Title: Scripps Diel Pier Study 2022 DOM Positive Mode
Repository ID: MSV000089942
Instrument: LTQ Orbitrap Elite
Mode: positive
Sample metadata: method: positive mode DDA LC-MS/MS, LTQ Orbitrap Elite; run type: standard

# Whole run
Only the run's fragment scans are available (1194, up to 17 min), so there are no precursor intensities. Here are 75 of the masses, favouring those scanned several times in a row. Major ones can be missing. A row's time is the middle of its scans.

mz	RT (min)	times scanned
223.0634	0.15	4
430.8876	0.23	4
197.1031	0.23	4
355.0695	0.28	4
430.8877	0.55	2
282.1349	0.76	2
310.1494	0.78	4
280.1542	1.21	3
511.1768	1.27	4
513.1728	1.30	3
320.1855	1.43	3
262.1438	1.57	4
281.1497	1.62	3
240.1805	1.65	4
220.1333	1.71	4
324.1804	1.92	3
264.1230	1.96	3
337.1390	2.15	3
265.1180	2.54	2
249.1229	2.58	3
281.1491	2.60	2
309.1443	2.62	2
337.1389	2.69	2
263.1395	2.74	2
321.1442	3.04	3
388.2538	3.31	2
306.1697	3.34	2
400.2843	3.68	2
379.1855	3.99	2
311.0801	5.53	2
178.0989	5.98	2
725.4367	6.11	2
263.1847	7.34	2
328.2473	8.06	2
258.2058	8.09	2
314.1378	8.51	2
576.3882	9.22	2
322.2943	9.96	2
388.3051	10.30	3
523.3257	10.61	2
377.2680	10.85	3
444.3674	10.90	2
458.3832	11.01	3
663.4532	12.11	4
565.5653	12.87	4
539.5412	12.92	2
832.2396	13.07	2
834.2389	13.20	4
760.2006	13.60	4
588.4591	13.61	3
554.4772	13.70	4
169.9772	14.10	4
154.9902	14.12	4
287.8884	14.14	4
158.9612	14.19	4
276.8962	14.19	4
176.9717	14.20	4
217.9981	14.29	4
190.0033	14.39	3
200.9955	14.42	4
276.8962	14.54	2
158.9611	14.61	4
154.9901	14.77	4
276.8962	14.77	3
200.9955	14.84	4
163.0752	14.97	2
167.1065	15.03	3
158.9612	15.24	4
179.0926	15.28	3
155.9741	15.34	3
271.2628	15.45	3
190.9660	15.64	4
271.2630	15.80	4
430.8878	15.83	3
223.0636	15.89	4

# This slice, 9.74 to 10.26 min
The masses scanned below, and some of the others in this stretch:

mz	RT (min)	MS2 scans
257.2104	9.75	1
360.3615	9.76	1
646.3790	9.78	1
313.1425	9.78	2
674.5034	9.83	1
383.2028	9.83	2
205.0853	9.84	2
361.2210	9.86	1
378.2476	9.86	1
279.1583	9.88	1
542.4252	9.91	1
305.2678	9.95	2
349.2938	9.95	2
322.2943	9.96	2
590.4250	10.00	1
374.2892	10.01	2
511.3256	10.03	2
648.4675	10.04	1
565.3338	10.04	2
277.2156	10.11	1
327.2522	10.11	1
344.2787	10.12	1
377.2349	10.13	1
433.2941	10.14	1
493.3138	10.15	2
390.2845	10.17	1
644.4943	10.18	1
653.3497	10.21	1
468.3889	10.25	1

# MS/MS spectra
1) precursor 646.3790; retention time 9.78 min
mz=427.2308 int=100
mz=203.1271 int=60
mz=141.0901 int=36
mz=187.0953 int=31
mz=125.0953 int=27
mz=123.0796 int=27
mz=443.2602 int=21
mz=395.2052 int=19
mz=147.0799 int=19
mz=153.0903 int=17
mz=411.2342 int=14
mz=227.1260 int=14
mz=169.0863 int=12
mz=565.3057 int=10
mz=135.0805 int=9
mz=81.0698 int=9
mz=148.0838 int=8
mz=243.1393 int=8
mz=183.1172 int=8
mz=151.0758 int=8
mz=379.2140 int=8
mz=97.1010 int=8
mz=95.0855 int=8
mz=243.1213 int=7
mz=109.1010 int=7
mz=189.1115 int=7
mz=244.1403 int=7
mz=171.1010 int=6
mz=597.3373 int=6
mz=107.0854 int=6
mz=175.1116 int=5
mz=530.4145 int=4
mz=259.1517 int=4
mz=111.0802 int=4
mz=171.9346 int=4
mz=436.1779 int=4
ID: By mass alone: 141.0901 C8H13O2+, 125.0953 C8H13O+, 123.0796 C8H11O+, 97.1010 C7H13+, 81.0698 C6H9+. No formula scored well. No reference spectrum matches.

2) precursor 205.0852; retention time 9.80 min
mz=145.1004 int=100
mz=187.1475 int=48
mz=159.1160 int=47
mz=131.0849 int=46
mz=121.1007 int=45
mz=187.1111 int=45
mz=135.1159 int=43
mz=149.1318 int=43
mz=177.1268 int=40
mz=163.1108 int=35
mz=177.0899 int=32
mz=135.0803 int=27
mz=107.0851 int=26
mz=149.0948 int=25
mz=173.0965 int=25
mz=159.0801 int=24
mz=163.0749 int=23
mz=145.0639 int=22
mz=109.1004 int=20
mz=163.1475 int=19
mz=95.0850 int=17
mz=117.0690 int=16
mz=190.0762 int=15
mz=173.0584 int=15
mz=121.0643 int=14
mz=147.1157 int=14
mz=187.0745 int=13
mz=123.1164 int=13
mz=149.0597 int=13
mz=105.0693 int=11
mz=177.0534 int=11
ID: Fragment formulas: 177.0899 C11H13O2+, 131.0849 C10H11+, 121.1007 C9H13+. The ion is C12H13O3+.

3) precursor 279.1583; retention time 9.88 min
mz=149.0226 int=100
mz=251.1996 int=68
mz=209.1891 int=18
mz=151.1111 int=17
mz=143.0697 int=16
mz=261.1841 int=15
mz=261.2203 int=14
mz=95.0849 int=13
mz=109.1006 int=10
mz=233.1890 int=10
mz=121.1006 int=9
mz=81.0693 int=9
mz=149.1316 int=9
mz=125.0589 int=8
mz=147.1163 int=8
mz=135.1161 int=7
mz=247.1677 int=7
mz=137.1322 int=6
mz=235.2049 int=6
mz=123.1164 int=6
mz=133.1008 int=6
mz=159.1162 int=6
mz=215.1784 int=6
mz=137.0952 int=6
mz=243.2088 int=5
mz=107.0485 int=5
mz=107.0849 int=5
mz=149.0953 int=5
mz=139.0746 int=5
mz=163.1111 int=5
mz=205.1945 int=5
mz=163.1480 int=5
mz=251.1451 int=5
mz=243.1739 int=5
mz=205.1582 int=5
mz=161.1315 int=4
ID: Likely formula C16H22O4 ([M+H]+, ion C16H23O4+).

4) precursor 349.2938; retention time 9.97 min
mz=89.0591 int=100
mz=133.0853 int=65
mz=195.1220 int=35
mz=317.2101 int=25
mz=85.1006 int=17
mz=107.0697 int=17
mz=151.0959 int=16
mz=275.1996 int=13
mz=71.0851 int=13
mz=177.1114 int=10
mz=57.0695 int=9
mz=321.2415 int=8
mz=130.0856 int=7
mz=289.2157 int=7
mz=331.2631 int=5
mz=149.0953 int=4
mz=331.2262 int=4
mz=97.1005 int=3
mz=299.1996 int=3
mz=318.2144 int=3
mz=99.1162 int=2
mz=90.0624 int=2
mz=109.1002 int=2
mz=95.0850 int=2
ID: Fragment formulas: 195.1220 C8H19O5+, 151.0959 C6H15O4+, 107.0697 C4H11O3+, 85.1006 C6H13+, 71.0851 C5H11+, 57.0695 C4H9+. Likely formula C19H40O5 ([M+H]+, ion C19H41O5+). Likely class: Organooxygen compounds.

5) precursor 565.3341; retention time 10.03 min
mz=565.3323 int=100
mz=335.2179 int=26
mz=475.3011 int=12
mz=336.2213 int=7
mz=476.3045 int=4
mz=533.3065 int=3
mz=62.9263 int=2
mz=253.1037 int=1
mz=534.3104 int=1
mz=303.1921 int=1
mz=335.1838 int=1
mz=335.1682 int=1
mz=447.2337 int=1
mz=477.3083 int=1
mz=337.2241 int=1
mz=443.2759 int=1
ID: Fragments: 475.3011 C26H44NaO6+, 335.2179 C18H32NaO4+. Likely formula C29H50O9 ([M+Na]+, ion C29H50NaO9+).

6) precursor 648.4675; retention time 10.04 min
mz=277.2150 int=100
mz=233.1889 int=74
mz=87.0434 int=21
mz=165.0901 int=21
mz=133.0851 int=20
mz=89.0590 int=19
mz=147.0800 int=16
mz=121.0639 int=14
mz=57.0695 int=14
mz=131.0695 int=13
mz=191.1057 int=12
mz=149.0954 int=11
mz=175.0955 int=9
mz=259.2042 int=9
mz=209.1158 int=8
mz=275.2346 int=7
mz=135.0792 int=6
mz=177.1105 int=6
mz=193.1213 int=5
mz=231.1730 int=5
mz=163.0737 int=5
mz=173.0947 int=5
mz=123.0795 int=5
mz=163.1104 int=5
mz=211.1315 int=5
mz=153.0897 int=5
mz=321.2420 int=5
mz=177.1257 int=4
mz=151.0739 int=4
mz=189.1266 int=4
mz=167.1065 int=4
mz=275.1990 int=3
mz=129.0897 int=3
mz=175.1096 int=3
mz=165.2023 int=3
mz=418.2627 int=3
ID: Likely formula C34H62O10 ([M+NH4]+, ion C34H66NO10+).

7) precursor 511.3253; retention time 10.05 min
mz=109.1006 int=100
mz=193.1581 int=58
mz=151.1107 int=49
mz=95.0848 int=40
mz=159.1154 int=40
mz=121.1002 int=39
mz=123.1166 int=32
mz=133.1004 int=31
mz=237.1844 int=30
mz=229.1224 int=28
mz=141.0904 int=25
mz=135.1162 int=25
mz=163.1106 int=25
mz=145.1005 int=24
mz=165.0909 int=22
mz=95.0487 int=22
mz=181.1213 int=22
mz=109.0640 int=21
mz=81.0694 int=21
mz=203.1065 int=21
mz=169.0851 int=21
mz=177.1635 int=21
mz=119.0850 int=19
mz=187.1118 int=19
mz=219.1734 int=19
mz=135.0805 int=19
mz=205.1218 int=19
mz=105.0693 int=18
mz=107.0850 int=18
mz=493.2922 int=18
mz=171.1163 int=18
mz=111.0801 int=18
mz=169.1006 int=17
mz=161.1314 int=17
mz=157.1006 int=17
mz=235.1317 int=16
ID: Likely formula C28H46O8 ([M+H]+, ion C28H47O8+).

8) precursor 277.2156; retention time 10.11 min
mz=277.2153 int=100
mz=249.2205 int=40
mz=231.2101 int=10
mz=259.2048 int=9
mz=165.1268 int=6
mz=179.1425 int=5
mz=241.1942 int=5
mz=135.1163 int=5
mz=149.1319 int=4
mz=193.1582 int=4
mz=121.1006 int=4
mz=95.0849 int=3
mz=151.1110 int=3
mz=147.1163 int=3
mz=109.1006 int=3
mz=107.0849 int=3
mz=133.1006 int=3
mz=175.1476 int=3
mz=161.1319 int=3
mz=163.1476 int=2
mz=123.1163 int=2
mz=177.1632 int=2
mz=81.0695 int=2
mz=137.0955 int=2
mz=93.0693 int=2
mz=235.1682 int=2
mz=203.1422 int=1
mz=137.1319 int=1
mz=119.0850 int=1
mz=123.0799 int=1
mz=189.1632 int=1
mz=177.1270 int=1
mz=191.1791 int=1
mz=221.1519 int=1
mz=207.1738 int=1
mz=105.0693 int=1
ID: The ion is C18H29O2+.

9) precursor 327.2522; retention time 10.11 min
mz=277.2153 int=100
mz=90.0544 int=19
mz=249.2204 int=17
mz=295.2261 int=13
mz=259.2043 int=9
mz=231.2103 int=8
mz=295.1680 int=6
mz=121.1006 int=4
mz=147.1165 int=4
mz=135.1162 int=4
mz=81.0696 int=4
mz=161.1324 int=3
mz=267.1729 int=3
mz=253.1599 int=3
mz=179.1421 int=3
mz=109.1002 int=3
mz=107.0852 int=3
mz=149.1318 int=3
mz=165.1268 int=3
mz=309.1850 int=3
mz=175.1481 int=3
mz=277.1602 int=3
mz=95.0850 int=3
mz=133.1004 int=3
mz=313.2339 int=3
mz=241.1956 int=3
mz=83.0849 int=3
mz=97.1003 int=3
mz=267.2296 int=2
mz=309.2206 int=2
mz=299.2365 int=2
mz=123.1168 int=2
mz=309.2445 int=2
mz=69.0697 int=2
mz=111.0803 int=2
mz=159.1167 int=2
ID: The ion is C19H35O4+. This ion alone may not settle the call.

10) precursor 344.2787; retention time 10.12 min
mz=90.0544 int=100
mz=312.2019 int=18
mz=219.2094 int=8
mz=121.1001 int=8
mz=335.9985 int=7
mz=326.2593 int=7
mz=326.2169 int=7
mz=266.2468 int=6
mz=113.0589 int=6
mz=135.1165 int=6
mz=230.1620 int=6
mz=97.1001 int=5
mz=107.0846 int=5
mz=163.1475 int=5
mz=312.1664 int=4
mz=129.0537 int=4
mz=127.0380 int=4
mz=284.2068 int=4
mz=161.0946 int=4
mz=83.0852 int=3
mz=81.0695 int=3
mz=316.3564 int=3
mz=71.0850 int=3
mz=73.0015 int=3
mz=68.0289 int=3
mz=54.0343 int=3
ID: The ion is C19H38NO4+. Likely class: Carboxylic acids and derivatives.

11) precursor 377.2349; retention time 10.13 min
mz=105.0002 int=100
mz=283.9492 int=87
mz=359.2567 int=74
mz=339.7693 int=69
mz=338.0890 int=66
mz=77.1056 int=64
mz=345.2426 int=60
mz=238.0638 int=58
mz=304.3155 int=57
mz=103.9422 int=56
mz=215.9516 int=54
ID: The ion is C19H37O5S+. This scan alone may not settle the call.

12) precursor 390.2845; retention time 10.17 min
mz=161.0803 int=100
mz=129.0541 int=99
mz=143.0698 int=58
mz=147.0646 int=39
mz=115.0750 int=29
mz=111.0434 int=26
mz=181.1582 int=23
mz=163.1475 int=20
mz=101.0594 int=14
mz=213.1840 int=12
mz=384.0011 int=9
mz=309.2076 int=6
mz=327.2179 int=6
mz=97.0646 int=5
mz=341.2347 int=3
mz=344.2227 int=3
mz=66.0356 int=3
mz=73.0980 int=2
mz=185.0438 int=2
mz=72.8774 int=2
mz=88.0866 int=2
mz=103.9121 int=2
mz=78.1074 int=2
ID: Likely formula C20H36O6 ([M+NH4]+, ion C20H40NO6+). Likely class: Fatty Acyls.

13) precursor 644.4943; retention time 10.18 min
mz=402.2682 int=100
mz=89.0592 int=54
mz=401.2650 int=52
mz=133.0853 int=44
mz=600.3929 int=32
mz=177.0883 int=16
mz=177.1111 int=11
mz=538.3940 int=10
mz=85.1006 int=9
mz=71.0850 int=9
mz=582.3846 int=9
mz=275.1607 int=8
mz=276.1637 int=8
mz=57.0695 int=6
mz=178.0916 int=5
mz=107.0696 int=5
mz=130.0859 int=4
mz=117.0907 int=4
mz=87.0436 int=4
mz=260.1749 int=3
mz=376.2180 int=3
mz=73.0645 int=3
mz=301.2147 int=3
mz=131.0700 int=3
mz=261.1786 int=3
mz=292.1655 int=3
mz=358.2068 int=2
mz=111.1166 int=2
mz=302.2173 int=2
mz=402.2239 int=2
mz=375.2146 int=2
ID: Tentative composition C32H70NO11+.

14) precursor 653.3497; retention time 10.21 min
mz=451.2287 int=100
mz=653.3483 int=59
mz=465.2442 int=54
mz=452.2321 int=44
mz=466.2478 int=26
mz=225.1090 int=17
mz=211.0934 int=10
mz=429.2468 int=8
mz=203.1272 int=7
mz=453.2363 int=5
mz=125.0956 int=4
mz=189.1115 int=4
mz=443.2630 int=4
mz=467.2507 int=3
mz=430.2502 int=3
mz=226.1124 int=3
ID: Peaks explained: 465.2442 C23H38NaO8+, 451.2287 C22H36NaO8+, 225.1090 C10H18NaO4+, 211.0934 C9H16NaO4+. Likely formula C32H54O12 ([M+Na]+, ion C32H54NaO12+).

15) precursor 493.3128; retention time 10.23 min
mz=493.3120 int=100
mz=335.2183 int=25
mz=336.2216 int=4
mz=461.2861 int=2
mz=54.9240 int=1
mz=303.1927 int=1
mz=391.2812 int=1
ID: Likely formula C26H46O7 ([M+Na]+, ion C26H46NaO7+).

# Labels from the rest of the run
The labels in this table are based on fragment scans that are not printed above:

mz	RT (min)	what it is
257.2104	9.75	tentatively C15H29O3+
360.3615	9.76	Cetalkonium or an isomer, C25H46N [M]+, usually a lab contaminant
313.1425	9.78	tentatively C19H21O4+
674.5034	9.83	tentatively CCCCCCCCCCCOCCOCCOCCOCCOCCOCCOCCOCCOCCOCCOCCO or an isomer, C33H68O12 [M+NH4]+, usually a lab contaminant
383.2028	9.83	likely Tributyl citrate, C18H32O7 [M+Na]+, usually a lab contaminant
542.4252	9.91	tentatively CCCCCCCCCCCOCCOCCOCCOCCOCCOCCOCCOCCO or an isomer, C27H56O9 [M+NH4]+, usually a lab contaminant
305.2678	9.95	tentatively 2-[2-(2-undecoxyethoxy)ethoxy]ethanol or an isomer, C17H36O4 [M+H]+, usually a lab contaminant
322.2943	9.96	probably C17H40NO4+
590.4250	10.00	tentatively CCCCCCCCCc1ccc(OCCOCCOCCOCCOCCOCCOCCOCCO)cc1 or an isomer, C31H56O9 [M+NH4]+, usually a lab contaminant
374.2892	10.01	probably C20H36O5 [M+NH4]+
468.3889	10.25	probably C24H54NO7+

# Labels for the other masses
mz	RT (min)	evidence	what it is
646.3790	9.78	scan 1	unknown
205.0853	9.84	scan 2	C12H13O3+
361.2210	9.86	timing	probably [M+H]+ of the molecule that gives 383.2028 (likely Tributyl citrate), usually a lab contaminant
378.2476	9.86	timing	probably [M+NH4]+ of the molecule that gives 383.2028 (likely Tributyl citrate), usually a lab contaminant
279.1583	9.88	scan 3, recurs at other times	probably C16H22O4 [M+H]+ (perhaps background, or a peak's tail)
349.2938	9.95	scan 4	probably C19H40O5 [M+H]+
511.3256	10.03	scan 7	probably C28H46O8 [M+H]+
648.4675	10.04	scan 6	probably C34H62O10 [M+NH4]+
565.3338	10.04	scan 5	probably C29H50O9 [M+Na]+
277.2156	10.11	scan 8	C18H29O2+
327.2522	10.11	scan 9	probably C19H35O4+
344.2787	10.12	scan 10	C19H38NO4+
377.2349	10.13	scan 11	probably C19H37O5S+
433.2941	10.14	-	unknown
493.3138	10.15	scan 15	probably C26H46O7 [M+Na]+
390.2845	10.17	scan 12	probably C20H36O6 [M+NH4]+
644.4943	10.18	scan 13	tentatively C32H70NO11+
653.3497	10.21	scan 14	probably C32H54O12 [M+Na]+

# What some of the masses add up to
- At 9.83 min, 3 masses probably come from one molecule, likely Tributyl citrate (C18H32O7), usually a lab contaminant: 383.2028 [M+Na]+, 361.2210 [M+H]+ and 378.2476 [M+NH4]+.